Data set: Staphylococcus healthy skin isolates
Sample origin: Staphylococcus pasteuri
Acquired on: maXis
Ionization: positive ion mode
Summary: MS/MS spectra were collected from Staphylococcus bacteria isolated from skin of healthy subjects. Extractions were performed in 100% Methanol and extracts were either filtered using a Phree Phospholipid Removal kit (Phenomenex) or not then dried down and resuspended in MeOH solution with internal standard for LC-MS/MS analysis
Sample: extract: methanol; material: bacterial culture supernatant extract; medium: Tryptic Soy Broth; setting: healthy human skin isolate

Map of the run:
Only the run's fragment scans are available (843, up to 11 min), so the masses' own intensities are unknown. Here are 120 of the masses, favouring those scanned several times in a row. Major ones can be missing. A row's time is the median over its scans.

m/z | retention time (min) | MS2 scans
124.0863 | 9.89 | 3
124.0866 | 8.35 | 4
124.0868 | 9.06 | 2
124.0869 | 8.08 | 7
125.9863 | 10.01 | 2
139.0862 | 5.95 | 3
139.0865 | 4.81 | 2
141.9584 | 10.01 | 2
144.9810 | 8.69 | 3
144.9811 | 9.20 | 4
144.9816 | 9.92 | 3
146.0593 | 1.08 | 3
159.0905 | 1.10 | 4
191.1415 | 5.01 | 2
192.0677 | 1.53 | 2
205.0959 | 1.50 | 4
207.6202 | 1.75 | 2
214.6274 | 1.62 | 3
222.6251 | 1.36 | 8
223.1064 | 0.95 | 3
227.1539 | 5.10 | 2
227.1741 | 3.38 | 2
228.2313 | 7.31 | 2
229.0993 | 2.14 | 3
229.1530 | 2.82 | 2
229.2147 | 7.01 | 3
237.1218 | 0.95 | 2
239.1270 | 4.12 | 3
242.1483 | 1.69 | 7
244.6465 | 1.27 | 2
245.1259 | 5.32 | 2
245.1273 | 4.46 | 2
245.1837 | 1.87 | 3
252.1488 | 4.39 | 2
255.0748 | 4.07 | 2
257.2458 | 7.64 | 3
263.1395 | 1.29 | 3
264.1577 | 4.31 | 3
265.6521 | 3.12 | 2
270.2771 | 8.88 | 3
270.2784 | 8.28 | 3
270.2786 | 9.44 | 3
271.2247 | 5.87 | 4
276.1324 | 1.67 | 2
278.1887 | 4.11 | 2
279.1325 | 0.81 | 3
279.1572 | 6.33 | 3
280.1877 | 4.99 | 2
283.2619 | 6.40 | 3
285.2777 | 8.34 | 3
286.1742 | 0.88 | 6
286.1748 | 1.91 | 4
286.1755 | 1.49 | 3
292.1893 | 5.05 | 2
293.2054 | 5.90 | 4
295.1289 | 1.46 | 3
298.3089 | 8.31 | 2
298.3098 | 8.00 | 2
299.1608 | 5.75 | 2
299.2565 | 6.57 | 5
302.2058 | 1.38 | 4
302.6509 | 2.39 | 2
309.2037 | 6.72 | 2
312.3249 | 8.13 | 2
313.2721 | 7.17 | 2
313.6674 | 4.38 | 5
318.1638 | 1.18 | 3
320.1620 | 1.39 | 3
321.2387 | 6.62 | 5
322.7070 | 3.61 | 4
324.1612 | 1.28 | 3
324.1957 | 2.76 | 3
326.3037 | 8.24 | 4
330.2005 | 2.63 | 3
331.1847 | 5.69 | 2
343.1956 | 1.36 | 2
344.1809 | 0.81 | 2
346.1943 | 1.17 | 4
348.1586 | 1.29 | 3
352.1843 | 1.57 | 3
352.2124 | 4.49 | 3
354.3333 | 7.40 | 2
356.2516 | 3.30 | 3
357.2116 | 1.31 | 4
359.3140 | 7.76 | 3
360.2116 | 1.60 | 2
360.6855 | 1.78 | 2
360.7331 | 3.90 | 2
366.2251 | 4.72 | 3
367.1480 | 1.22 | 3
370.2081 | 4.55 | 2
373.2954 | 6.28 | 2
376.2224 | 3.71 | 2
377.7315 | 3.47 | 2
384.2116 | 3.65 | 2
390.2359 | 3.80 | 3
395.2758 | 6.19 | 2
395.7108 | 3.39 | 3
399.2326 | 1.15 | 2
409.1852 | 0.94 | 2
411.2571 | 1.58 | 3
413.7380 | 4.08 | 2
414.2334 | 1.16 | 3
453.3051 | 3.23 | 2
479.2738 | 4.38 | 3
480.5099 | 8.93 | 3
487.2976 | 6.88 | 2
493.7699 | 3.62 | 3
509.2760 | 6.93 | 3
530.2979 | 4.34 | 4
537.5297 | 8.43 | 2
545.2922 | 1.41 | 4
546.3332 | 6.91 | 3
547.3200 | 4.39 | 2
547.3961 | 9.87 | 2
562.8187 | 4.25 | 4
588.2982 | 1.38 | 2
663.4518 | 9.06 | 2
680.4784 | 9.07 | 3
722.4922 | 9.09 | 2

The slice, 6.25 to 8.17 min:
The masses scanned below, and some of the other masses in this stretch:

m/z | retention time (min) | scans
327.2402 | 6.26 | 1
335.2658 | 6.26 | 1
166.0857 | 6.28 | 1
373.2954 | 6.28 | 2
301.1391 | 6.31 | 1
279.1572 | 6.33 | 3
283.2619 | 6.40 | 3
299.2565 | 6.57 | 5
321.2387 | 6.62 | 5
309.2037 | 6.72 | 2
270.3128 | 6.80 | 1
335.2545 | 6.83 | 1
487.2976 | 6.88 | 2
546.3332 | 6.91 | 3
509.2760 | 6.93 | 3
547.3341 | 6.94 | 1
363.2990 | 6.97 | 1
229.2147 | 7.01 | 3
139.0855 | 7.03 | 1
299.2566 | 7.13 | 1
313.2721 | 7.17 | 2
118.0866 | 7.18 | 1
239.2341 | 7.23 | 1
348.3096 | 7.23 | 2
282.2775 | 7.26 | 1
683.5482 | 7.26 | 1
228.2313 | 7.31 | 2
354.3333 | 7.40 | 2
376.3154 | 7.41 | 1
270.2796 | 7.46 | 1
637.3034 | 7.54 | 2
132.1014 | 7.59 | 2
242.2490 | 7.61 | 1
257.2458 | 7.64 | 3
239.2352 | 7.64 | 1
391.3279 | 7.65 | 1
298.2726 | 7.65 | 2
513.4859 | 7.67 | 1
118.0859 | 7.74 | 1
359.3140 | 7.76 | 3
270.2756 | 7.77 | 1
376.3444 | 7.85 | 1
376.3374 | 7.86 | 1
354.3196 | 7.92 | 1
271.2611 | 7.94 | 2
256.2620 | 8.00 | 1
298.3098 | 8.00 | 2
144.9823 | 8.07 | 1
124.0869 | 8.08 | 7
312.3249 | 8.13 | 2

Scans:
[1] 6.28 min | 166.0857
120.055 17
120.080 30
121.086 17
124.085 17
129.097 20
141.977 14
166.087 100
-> Precursor loses CH2O2 to 120.080. C9H12NO2+; most likely C9H11NO2 as [M+H]+. No structure assigned.

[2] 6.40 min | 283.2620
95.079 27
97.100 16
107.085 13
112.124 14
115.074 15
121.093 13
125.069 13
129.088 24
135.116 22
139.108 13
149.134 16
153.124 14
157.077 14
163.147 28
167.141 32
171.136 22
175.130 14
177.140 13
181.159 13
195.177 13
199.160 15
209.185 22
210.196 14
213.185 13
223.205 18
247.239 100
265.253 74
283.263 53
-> Ion formula C18H35O2+; adduct and structure open. Confidence 0.99.

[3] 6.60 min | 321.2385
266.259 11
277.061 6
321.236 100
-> Ion formula C18H34NaO3+; adduct and structure open. This ion alone may not settle the call. Confidence 0.92.

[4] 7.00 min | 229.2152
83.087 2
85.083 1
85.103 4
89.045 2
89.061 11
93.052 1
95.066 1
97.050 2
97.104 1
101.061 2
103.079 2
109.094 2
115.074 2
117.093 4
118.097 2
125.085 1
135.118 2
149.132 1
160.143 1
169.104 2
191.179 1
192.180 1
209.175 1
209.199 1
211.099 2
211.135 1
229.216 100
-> C14H29O2+; most likely C14H28O2 as [M+H]+. No structure assigned. Confidence 0.92.
Structure candidates for C14H28O2 [M+H]+, most likely first: Ethyl dodecanoate, CCCCCCCCCCCC(=O)OCC 33%; Myristic acid, CCCCCCCCCCCCCC(=O)O 18%; Dodecyl acetate, CCCCCCCCCCCCOC(C)=O 6%; Decyl butyrate, CCCCCCCCCCOC(=O)CCC 4%; 10,11-dimethyldodecanoic acid, CC(C)C(C)CCCCCCCCC(=O)O 3%; not listed 36%

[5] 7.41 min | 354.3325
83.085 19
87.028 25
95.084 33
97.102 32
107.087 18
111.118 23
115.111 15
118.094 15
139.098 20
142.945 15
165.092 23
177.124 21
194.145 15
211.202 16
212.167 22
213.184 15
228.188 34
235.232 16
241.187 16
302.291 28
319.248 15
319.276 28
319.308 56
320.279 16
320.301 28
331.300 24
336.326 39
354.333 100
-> Tentative composition C22H44NO2+. This scan alone may not settle the call.

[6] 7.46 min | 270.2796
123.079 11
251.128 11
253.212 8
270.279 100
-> Tentative composition C17H36NO+. This scan alone may not settle the call.

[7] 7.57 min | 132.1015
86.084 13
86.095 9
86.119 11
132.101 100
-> C6H14NO2+; most likely C6H13NO2 as [M+H]+. No structure assigned.

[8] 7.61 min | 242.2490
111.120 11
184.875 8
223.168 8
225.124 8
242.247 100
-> Ion formula C15H32NO+; adduct and structure open. This scan alone may not settle the call.

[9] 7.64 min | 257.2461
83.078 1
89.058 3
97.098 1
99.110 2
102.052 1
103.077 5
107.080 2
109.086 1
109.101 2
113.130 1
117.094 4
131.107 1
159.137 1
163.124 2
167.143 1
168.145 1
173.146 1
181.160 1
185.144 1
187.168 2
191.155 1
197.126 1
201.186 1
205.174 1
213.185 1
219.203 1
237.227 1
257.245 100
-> Precursor loses C4H8 to 201.186. Tentative composition C16H33O2+.

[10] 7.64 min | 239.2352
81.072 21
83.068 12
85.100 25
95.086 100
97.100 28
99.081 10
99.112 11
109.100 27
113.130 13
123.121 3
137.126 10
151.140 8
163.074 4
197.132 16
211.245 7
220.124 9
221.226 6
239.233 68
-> By mass alone: 97.100 C7H13+, 95.086 C7H11+, 85.100 C6H13+. Tentative formulas, best first: C16H31O+ 0.87. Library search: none.

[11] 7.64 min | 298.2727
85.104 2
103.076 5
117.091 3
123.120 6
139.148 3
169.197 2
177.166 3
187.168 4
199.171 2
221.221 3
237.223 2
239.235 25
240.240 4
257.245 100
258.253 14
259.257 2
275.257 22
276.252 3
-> Ion formula C18H36NO2+; adduct and structure open. Confidence 0.95.

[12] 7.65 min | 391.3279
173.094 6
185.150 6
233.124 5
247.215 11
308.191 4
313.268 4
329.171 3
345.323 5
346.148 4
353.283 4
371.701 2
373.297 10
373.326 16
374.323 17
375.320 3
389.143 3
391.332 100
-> Precursor loses CH2O2 to 345.323. Tentative composition C24H43N2O2+. This scan alone may not settle the call.

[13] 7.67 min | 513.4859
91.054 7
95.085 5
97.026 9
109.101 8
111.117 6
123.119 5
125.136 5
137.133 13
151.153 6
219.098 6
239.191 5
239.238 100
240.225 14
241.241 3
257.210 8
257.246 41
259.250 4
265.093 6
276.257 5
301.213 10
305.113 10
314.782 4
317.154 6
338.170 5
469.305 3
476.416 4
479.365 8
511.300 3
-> Tentative composition C32H65O4+. Confidence 0.80.

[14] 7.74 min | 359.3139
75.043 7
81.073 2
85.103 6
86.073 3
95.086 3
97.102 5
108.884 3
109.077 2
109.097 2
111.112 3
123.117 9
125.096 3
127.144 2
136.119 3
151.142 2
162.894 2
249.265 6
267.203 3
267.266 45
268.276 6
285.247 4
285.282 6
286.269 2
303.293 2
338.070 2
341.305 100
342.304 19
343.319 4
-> Precursor loses H2O to 341.305. Tentatively the lipid MG 18:0 (C21H42O4, [M+H]+). Confidence 0.66.

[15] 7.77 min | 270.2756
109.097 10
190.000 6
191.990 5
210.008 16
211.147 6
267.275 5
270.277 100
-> Tentative composition C17H36NO+. This scan alone may not settle the call.

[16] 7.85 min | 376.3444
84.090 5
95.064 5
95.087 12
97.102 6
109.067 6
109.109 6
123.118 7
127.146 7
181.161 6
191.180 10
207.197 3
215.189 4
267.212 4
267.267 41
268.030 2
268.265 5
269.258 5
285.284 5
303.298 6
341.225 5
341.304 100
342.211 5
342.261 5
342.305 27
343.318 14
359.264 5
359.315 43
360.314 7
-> C21H46NO4+; most likely C21H42O4 as [M+NH4]+. No structure assigned. Confidence 0.92. Class: Glycerolipids.

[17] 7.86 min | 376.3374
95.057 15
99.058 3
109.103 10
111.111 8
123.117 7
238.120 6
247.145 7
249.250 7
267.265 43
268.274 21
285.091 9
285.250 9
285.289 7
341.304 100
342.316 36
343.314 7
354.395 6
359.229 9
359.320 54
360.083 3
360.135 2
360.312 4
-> Precursor loses H2O + NH3 to 341.304. Tentatively the lipid MG 18:0 (C21H42O4, [M+NH4]+). This scan alone may not settle the call. Confidence 0.51.

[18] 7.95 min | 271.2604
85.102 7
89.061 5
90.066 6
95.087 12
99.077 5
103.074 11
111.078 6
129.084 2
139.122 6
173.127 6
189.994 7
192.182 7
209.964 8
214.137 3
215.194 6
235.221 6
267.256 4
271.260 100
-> Tentative composition C17H35O2+. This scan alone may not settle the call.

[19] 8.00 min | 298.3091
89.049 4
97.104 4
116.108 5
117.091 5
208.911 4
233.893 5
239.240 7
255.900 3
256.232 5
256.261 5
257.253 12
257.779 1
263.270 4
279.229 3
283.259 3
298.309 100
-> Precursor loses H2O + NH3 to 263.270, C3H6 to 256.261. Tentative composition C19H40NO+.

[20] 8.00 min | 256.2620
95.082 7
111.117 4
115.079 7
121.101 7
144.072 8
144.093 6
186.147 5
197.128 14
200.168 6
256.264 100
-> Ion formula C16H34NO+; adduct and structure open. This scan alone may not settle the call.

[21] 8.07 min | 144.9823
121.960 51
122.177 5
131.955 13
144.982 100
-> Ion formula C5H2N2NaS+; adduct and structure open. This scan alone may not settle the call.

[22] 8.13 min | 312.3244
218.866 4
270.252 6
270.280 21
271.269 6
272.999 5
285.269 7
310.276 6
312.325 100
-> Precursor loses C3H6 to 270.280. Tentative composition C20H42NO+.

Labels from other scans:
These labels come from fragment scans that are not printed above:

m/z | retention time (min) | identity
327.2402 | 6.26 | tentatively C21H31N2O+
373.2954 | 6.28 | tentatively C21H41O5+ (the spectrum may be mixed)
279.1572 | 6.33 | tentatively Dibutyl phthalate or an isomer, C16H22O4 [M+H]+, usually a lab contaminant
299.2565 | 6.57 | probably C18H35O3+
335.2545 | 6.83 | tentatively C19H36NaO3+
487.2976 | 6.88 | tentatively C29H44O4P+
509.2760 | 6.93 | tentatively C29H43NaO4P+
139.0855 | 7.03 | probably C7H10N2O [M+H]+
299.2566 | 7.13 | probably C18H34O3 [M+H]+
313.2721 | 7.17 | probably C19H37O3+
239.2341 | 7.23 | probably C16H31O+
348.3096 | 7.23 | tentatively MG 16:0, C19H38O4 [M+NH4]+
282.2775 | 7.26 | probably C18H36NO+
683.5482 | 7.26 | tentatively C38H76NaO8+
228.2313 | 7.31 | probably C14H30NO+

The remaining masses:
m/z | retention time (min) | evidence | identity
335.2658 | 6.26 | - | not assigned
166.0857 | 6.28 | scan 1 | probably C9H11NO2 [M+H]+
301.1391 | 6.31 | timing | probably [M+Na]+ of the molecule that gives 279.1572 (tentatively Dibutyl phthalate or an isomer), usually a lab contaminant
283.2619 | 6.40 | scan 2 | C18H35O2+
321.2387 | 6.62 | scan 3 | probably C18H34NaO3+
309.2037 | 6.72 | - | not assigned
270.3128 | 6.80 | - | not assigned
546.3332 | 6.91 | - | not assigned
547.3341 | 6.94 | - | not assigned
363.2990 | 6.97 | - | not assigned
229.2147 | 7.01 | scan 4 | probably C14H28O2 [M+H]+
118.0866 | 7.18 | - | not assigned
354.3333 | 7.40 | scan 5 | tentatively C22H44NO2+
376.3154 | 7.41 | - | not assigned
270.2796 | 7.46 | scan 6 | tentatively C17H36NO+
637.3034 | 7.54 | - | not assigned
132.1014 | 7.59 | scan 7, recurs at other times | probably C6H13NO2 [M+H]+ (perhaps background, or a peak's tail)
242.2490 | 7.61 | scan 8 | probably C15H32NO+
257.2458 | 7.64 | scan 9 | tentatively C16H33O2+
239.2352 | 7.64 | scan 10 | not assigned
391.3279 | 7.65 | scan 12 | tentatively C24H43N2O2+
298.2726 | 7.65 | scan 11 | C18H36NO2+
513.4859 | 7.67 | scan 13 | tentatively C32H65O4+
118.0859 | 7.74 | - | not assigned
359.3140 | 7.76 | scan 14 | tentatively MG 18:0, C21H42O4 [M+H]+
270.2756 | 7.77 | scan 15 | tentatively C17H36NO+
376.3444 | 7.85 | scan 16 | probably C21H42O4 [M+NH4]+
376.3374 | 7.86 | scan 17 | tentatively MG 18:0, C21H42O4 [M+NH4]+
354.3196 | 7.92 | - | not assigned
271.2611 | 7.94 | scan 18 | tentatively C17H35O2+
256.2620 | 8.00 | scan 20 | probably C16H34NO+
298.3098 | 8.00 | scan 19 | tentatively C19H40NO+
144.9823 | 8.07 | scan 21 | probably C5H2N2NaS+
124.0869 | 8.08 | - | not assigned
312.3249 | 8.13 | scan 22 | tentatively C20H42NO+

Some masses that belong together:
- At 6.33 min, 2 masses probably come from one molecule, tentatively Dibutyl phthalate or an isomer (C16H22O4), usually a lab contaminant: 279.1572 [M+H]+ and 301.1391 [M+Na]+.